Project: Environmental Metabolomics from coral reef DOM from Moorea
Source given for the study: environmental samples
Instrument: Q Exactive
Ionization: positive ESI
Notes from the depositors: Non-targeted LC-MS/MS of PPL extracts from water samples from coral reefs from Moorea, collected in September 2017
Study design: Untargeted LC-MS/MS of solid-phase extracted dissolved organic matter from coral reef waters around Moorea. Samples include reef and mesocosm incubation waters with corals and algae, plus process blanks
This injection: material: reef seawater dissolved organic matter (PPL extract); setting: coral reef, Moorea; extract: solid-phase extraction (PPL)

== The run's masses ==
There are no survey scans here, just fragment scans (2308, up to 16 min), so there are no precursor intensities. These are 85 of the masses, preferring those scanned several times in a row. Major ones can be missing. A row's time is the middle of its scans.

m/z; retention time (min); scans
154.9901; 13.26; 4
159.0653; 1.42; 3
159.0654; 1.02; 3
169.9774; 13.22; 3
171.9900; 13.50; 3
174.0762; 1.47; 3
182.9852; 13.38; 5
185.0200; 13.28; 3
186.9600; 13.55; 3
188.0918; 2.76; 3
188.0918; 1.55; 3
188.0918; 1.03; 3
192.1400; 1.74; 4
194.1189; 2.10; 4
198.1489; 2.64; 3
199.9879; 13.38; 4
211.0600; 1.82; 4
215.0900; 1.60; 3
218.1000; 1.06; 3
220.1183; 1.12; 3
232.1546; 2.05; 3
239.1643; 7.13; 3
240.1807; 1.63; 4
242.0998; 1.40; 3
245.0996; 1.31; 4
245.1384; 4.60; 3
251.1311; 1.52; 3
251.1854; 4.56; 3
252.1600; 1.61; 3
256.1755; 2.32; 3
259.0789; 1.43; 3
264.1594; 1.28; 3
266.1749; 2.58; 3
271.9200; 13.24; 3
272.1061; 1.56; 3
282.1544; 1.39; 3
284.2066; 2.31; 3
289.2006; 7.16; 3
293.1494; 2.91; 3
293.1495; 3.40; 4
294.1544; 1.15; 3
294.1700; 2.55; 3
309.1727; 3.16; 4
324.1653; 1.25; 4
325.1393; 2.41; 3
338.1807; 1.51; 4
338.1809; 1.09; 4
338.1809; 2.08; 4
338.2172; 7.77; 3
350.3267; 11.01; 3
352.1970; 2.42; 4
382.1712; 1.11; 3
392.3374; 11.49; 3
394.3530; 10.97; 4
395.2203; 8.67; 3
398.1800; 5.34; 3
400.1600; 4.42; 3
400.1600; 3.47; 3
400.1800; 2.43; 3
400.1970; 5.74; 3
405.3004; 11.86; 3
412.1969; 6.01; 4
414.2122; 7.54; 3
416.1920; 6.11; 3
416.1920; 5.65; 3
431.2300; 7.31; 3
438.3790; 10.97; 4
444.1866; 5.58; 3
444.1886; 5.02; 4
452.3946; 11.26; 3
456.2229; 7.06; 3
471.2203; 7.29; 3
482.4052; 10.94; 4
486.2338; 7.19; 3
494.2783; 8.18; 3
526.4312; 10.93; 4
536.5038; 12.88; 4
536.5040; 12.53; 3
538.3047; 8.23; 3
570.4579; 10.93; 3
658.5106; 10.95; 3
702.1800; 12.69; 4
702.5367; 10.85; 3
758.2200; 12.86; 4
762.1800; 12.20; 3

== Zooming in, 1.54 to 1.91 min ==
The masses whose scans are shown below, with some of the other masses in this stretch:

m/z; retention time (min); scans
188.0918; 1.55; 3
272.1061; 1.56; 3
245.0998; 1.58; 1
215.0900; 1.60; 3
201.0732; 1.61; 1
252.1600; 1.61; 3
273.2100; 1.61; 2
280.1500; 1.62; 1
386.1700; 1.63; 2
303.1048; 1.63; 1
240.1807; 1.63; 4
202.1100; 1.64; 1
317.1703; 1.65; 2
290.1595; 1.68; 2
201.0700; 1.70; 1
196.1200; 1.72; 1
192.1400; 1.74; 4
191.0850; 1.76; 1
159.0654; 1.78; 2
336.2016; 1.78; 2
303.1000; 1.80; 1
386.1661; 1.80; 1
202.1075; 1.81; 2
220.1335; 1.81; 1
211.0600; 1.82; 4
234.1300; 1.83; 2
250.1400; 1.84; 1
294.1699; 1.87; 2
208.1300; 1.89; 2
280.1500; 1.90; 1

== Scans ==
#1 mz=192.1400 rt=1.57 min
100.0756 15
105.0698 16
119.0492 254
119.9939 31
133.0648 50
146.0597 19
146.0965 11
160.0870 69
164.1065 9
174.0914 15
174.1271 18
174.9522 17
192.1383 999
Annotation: The ion is C12H18NO+. (p = 0.92). Likely class: Benzene and substituted derivatives.
Fragment ions: 100.0756 C5H10NO+ loss of C7H8; 105.0698 C8H9+ loss of C4H9NO; 119.0492 C8H7O+ loss of C4H11N; 133.0648 C9H9O+ loss of C3H9N; 146.0965 C10H12N+ loss of C2H6O; 174.1271 C12H16N+ loss of H2O; 192.1383 C12H18NO+ precursor

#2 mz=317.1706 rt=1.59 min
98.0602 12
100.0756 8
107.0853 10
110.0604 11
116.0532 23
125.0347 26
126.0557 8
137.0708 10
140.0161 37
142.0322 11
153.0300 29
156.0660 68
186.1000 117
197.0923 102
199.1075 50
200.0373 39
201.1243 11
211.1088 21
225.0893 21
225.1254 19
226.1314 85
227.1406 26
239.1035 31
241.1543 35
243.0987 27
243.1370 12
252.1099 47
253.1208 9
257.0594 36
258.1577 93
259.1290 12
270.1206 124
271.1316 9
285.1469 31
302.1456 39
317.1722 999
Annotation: Ion C14H25N2O6+, likely [M+H]+ of C14H24N2O6; structure open. (p = 0.95). Likely class: Carboxylic acids and derivatives.
Fragment ions: 98.0602 C5H8NO+; 100.0756 C5H10NO+; 107.0853 C8H11+; 110.0604 C6H8NO+; 125.0347 C5H5N2O2+; 126.0557 C6H8NO2+; 137.0708 C7H9N2O+; 153.0300 C6H5N2O3+; 156.0660 C7H10NO3+; 197.0923 C9H13N2O3+; 199.1075 C9H15N2O3+; 201.1243 C9H17N2O3+; 211.1088 C10H15N2O3+; 226.1314 C11H18N2O3+•; 239.1035 C11H15N2O4+; 241.1543 C12H21N2O3+ loss of C2H4O3; 243.0987 C10H15N2O5+ loss of C4H10O; 252.1099 C12H16N2O4+•; 259.1290 C11H19N2O5+ loss of C3H6O; 270.1206 C12H18N2O5+•; 317.1722 C14H25N2O6+ precursor

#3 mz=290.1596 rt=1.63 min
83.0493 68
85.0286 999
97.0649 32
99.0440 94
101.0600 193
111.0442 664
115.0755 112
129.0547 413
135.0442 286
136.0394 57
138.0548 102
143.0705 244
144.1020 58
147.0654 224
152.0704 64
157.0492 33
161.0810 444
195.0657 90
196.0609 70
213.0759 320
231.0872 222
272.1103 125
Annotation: Level 3: CAR 6:1;O2 | C13H23NO6 | [M+H]+.
Fragment ions: 83.0493 C5H7O+; 85.0286 C4H5O2+; 99.0440 C5H7O2+; 101.0600 C5H9O2+; 111.0442 C6H7O2+; 115.0755 C6H11O2+; 129.0547 C6H9O3+; 135.0442 C8H7O2+; 136.0394 C7H6NO2+; 138.0548 C7H8NO2+; 143.0705 C7H11O3+; 144.1020 C7H14NO2+; 147.0654 C6H11O4+; 152.0704 C8H10NO2+; 161.0810 C7H13O4+; 195.0657 C10H11O4+; 213.0759 C10H13O5+; 231.0872 C10H15O6+ loss of C3H9N

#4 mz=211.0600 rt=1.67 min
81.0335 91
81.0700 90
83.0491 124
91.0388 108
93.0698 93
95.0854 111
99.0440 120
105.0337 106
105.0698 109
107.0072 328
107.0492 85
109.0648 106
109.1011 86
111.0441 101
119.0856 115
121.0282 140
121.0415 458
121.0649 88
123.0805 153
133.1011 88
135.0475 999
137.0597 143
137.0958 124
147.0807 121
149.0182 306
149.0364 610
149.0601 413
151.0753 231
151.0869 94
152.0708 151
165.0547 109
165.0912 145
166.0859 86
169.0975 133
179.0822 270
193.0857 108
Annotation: Neutral losses: CH2O2 to 165.0547, C2H2O3 to 137.0597. Small ions: 123.0805 C8H11O+, 121.0649 C8H9O+, 111.0441 C6H7O2+, 109.0648 C7H9O+, 107.0492 C7H7O+, 105.0698 C8H9+, 99.0440 C5H7O2+, 93.0698 C7H9+, 91.0388 C3H7O3+, 83.0491 C5H7O+, 81.0700 C6H9+, 81.0335 C5H5O+. No confident formula. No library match.

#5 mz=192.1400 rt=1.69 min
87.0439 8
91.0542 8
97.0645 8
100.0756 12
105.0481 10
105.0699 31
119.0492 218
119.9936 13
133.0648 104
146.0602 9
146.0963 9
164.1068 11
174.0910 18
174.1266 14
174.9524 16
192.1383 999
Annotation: The ion is C12H18NO+. (p = 0.92). Likely class: Benzene and substituted derivatives.
Fragment ions: 100.0756 C5H10NO+ loss of C7H8; 105.0699 C8H9+ loss of C4H9NO; 119.0492 C8H7O+ loss of C4H11N; 133.0648 C9H9O+ loss of C3H9N; 146.0963 C10H12N+ loss of C2H6O; 164.1068 C10H14NO+ loss of C2H4; 192.1383 C12H18NO+ precursor

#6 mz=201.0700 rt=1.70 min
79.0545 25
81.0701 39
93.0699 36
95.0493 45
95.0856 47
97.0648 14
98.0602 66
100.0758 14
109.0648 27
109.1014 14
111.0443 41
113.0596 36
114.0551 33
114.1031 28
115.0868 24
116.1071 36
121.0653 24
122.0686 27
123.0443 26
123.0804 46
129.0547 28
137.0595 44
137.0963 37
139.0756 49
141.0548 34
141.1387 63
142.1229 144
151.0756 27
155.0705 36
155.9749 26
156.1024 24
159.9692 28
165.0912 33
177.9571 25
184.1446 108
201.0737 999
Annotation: Small ions: 139.0756 C8H11O2+, 123.0804 C8H11O+, 123.0443 C7H7O2+, 121.0653 C8H9O+, 115.0868 C5H11N2O+, 114.0551 C5H8NO2+, 113.0596 C6H9O2+, 111.0443 C6H7O2+, 109.1014 C8H13+, 109.0648 C7H9O+, 100.0758 C5H10NO+, 98.0602 C5H8NO+, 97.0648 C6H9O+, 95.0856 C7H11+, 95.0493 C6H7O+, 93.0699 C7H9+, 81.0701 C6H9+, 79.0545 C6H7+. No confident formula. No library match.

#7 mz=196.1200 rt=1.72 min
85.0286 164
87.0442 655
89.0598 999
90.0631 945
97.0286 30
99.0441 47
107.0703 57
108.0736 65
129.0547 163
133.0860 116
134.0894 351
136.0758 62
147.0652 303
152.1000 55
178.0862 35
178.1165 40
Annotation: Small ions: 136.0758 C8H10NO+, 133.0860 C6H13O3+, 107.0703 C4H11O3+, 89.0598 C4H9O2+. Commonly read as 89.0598 (polyethylene glycol unit), though other structures fit. No confident formula. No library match.

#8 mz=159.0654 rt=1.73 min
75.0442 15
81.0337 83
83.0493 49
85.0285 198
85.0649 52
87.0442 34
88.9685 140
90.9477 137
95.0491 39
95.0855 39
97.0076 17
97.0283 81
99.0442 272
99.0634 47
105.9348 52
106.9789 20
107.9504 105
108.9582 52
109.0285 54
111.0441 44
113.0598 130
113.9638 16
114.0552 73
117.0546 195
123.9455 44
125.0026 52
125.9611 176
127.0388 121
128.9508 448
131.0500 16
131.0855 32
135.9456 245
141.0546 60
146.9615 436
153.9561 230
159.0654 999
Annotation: The ion is C7H11O4+. May be an in-source fragment.

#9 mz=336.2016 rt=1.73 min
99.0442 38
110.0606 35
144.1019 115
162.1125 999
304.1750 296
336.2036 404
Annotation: Ion C15H30NO7+, likely [M+H]+ of C15H29NO7; structure open. (p = 0.73).
Fragment ions: 144.1019 C7H14NO2+; 162.1125 C7H16NO3+; 304.1750 C14H26NO6+ loss of CH4O; 336.2036 C15H30NO7+ precursor

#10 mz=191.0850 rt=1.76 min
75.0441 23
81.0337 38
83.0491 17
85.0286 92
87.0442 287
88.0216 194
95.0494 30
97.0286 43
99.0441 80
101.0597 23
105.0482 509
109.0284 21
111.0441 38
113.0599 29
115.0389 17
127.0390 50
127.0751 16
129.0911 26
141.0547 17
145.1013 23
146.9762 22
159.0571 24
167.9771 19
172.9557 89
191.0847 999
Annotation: Ion C7H15N2O2S+, likely [M+H]+ of C7H14N2O2S; structure open. (p = 0.81).
Fragment ions: 75.0441 C3H7O2+; 81.0337 C5H5O+; 85.0286 C4H5O2+; 87.0442 C4H7O2+; 88.0216 C3H6NS+; 95.0494 C6H7O+; 97.0286 C5H5O2+; 99.0441 C5H7O2+ loss of C2H8N2S; 101.0597 C5H9O2+ loss of C2H6N2S; 105.0482 C3H9N2S+ loss of C4H6O2; 111.0441 C6H7O2+; 113.0599 C6H9O2+ loss of CH6N2S; 129.0911 C7H13O2+ loss of H2N2S; 191.0847 C7H15N2O2S+ precursor

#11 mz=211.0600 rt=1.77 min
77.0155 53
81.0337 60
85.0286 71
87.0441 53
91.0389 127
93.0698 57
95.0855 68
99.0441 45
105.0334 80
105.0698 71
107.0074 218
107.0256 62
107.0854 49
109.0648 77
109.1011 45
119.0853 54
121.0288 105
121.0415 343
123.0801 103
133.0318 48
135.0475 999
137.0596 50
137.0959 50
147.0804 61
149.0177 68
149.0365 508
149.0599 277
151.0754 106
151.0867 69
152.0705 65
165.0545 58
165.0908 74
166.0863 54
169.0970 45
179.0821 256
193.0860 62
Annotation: Small ions: 109.0648 C7H9O+, 105.0698 C8H9+, 93.0698 C7H9+, 91.0389 C3H7O3+, 87.0441 C4H7O2+, 85.0286 C4H5O2+, 81.0337 C5H5O+. No confident formula. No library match.

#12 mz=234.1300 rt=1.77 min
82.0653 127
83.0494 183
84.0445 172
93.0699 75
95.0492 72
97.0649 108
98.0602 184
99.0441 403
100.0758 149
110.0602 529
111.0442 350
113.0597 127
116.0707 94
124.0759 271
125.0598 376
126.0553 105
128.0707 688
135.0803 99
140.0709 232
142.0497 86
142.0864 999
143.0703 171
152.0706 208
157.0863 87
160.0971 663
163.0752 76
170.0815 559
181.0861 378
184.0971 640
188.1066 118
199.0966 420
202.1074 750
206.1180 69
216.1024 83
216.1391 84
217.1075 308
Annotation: Small ions: 93.0699 C7H9+, 82.0653 C5H8N+. No confident formula. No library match.

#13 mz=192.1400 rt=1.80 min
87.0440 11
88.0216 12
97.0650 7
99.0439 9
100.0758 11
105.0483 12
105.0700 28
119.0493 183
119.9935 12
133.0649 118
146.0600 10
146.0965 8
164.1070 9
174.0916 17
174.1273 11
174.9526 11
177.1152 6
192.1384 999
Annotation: The ion is C12H18NO+. (p = 0.92). Likely class: Benzene and substituted derivatives.
Fragment ions: 100.0758 C5H10NO+ loss of C7H8; 105.0700 C8H9+ loss of C4H9NO; 119.0493 C8H7O+ loss of C4H11N; 133.0649 C9H9O+ loss of C3H9N; 146.0965 C10H12N+ loss of C2H6O; 164.1070 C10H14NO+ loss of C2H4; 174.1273 C12H16N+ loss of H2O; 192.1384 C12H18NO+ precursor

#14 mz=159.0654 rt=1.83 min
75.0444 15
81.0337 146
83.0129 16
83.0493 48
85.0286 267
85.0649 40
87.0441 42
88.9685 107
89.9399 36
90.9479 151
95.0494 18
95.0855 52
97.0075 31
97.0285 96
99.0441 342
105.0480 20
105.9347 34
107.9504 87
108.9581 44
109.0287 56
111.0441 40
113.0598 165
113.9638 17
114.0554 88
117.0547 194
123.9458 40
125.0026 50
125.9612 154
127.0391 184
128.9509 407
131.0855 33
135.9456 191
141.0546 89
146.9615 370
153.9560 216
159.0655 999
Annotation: The ion is C7H11O4+. May be an in-source fragment.

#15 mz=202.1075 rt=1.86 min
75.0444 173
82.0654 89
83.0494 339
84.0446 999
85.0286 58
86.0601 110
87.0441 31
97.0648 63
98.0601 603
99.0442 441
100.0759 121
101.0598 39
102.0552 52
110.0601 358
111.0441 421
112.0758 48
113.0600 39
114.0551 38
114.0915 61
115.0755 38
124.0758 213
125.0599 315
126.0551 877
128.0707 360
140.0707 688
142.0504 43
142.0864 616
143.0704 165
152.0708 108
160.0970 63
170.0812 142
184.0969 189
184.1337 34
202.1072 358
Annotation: The ion is C9H16NO4+. (p = 1.00).
Fragment ions: 75.0444 C3H7O2+; 82.0654 C5H8N+; 83.0494 C5H7O+; 84.0446 C4H6NO+; 85.0286 C4H5O2+; 86.0601 C4H8NO+; 97.0648 C6H9O+; 98.0601 C5H8NO+; 99.0442 C5H7O2+; 100.0759 C5H10NO+; 102.0552 C4H8NO2+; 110.0601 C6H8NO+ loss of C3H8O3; 111.0441 C6H7O2+ loss of C3H9NO2; 112.0758 C6H10NO+ loss of C3H6O3; 114.0915 C6H12NO+ loss of C3H4O3; 124.0758 C7H10NO+ loss of C2H6O3; 125.0599 C7H9O2+ loss of C2H7NO2; 126.0551 C6H8NO2+ loss of C3H8O2; 128.0707 C6H10NO2+ loss of C3H6O2; 140.0707 C7H10NO2+ loss of C2H6O2; 142.0504 C6H8NO3+ loss of C3H8O; 142.0864 C7H12NO2+ loss of C2H4O2; 143.0704 C7H11O3+ loss of C2H5NO; 152.0708 C8H10NO2+; 160.0970 C7H14NO3+ loss of C2H2O; 170.0812 C8H12NO3+ loss of CH4O; 184.0969 C9H14NO3+ loss of H2O; 202.1072 C9H16NO4+ precursor

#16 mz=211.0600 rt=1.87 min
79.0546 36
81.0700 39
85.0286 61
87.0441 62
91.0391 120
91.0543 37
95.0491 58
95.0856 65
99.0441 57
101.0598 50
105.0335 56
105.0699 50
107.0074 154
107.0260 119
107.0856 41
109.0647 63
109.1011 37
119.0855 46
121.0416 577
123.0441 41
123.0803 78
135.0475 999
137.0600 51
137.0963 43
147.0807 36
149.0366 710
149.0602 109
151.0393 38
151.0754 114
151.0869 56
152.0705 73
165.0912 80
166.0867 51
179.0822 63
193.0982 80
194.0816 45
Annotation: Small ions: 137.0600 C8H9O2+, 123.0803 C8H11O+, 109.0647 C7H9O+, 99.0441 C5H7O2+, 95.0491 C6H7O+, 91.0391 C3H7O3+, 87.0441 C4H7O2+, 85.0286 C4H5O2+. No confident formula. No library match.

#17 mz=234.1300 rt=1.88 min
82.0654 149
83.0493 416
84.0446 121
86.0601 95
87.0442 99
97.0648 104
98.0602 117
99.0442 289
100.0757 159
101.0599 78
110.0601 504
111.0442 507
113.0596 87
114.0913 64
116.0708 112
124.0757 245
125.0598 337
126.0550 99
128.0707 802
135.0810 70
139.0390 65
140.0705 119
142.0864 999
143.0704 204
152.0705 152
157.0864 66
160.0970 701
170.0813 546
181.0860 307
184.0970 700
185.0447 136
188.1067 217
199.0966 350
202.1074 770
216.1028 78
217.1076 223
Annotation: Small ions: 82.0654 C5H8N+. No confident formula. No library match.

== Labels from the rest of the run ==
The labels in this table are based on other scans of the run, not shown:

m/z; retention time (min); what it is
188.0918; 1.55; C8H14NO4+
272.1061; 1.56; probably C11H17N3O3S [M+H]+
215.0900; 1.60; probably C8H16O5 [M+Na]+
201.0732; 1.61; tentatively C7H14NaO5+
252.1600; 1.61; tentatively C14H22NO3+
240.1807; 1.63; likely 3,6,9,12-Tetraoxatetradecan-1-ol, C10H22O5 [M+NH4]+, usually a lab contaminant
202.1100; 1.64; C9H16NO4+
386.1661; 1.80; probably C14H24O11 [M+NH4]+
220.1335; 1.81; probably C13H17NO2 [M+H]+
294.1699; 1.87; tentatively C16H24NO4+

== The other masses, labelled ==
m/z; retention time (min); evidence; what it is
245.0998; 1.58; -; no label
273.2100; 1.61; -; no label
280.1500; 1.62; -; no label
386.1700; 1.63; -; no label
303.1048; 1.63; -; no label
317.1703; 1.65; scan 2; probably C14H24N2O6 [M+H]+
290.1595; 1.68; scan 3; CAR 6:1;O2, C13H23NO6 [M+H]+
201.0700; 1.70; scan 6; no label
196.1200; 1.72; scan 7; no label
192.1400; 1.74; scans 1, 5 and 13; C12H18NO+
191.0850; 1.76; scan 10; probably C7H14N2O2S [M+H]+
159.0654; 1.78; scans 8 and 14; probably C7H11O4+
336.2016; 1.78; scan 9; probably C15H29NO7 [M+H]+
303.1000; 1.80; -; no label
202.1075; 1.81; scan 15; C9H16NO4+
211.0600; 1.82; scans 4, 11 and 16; no label
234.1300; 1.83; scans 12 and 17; no label
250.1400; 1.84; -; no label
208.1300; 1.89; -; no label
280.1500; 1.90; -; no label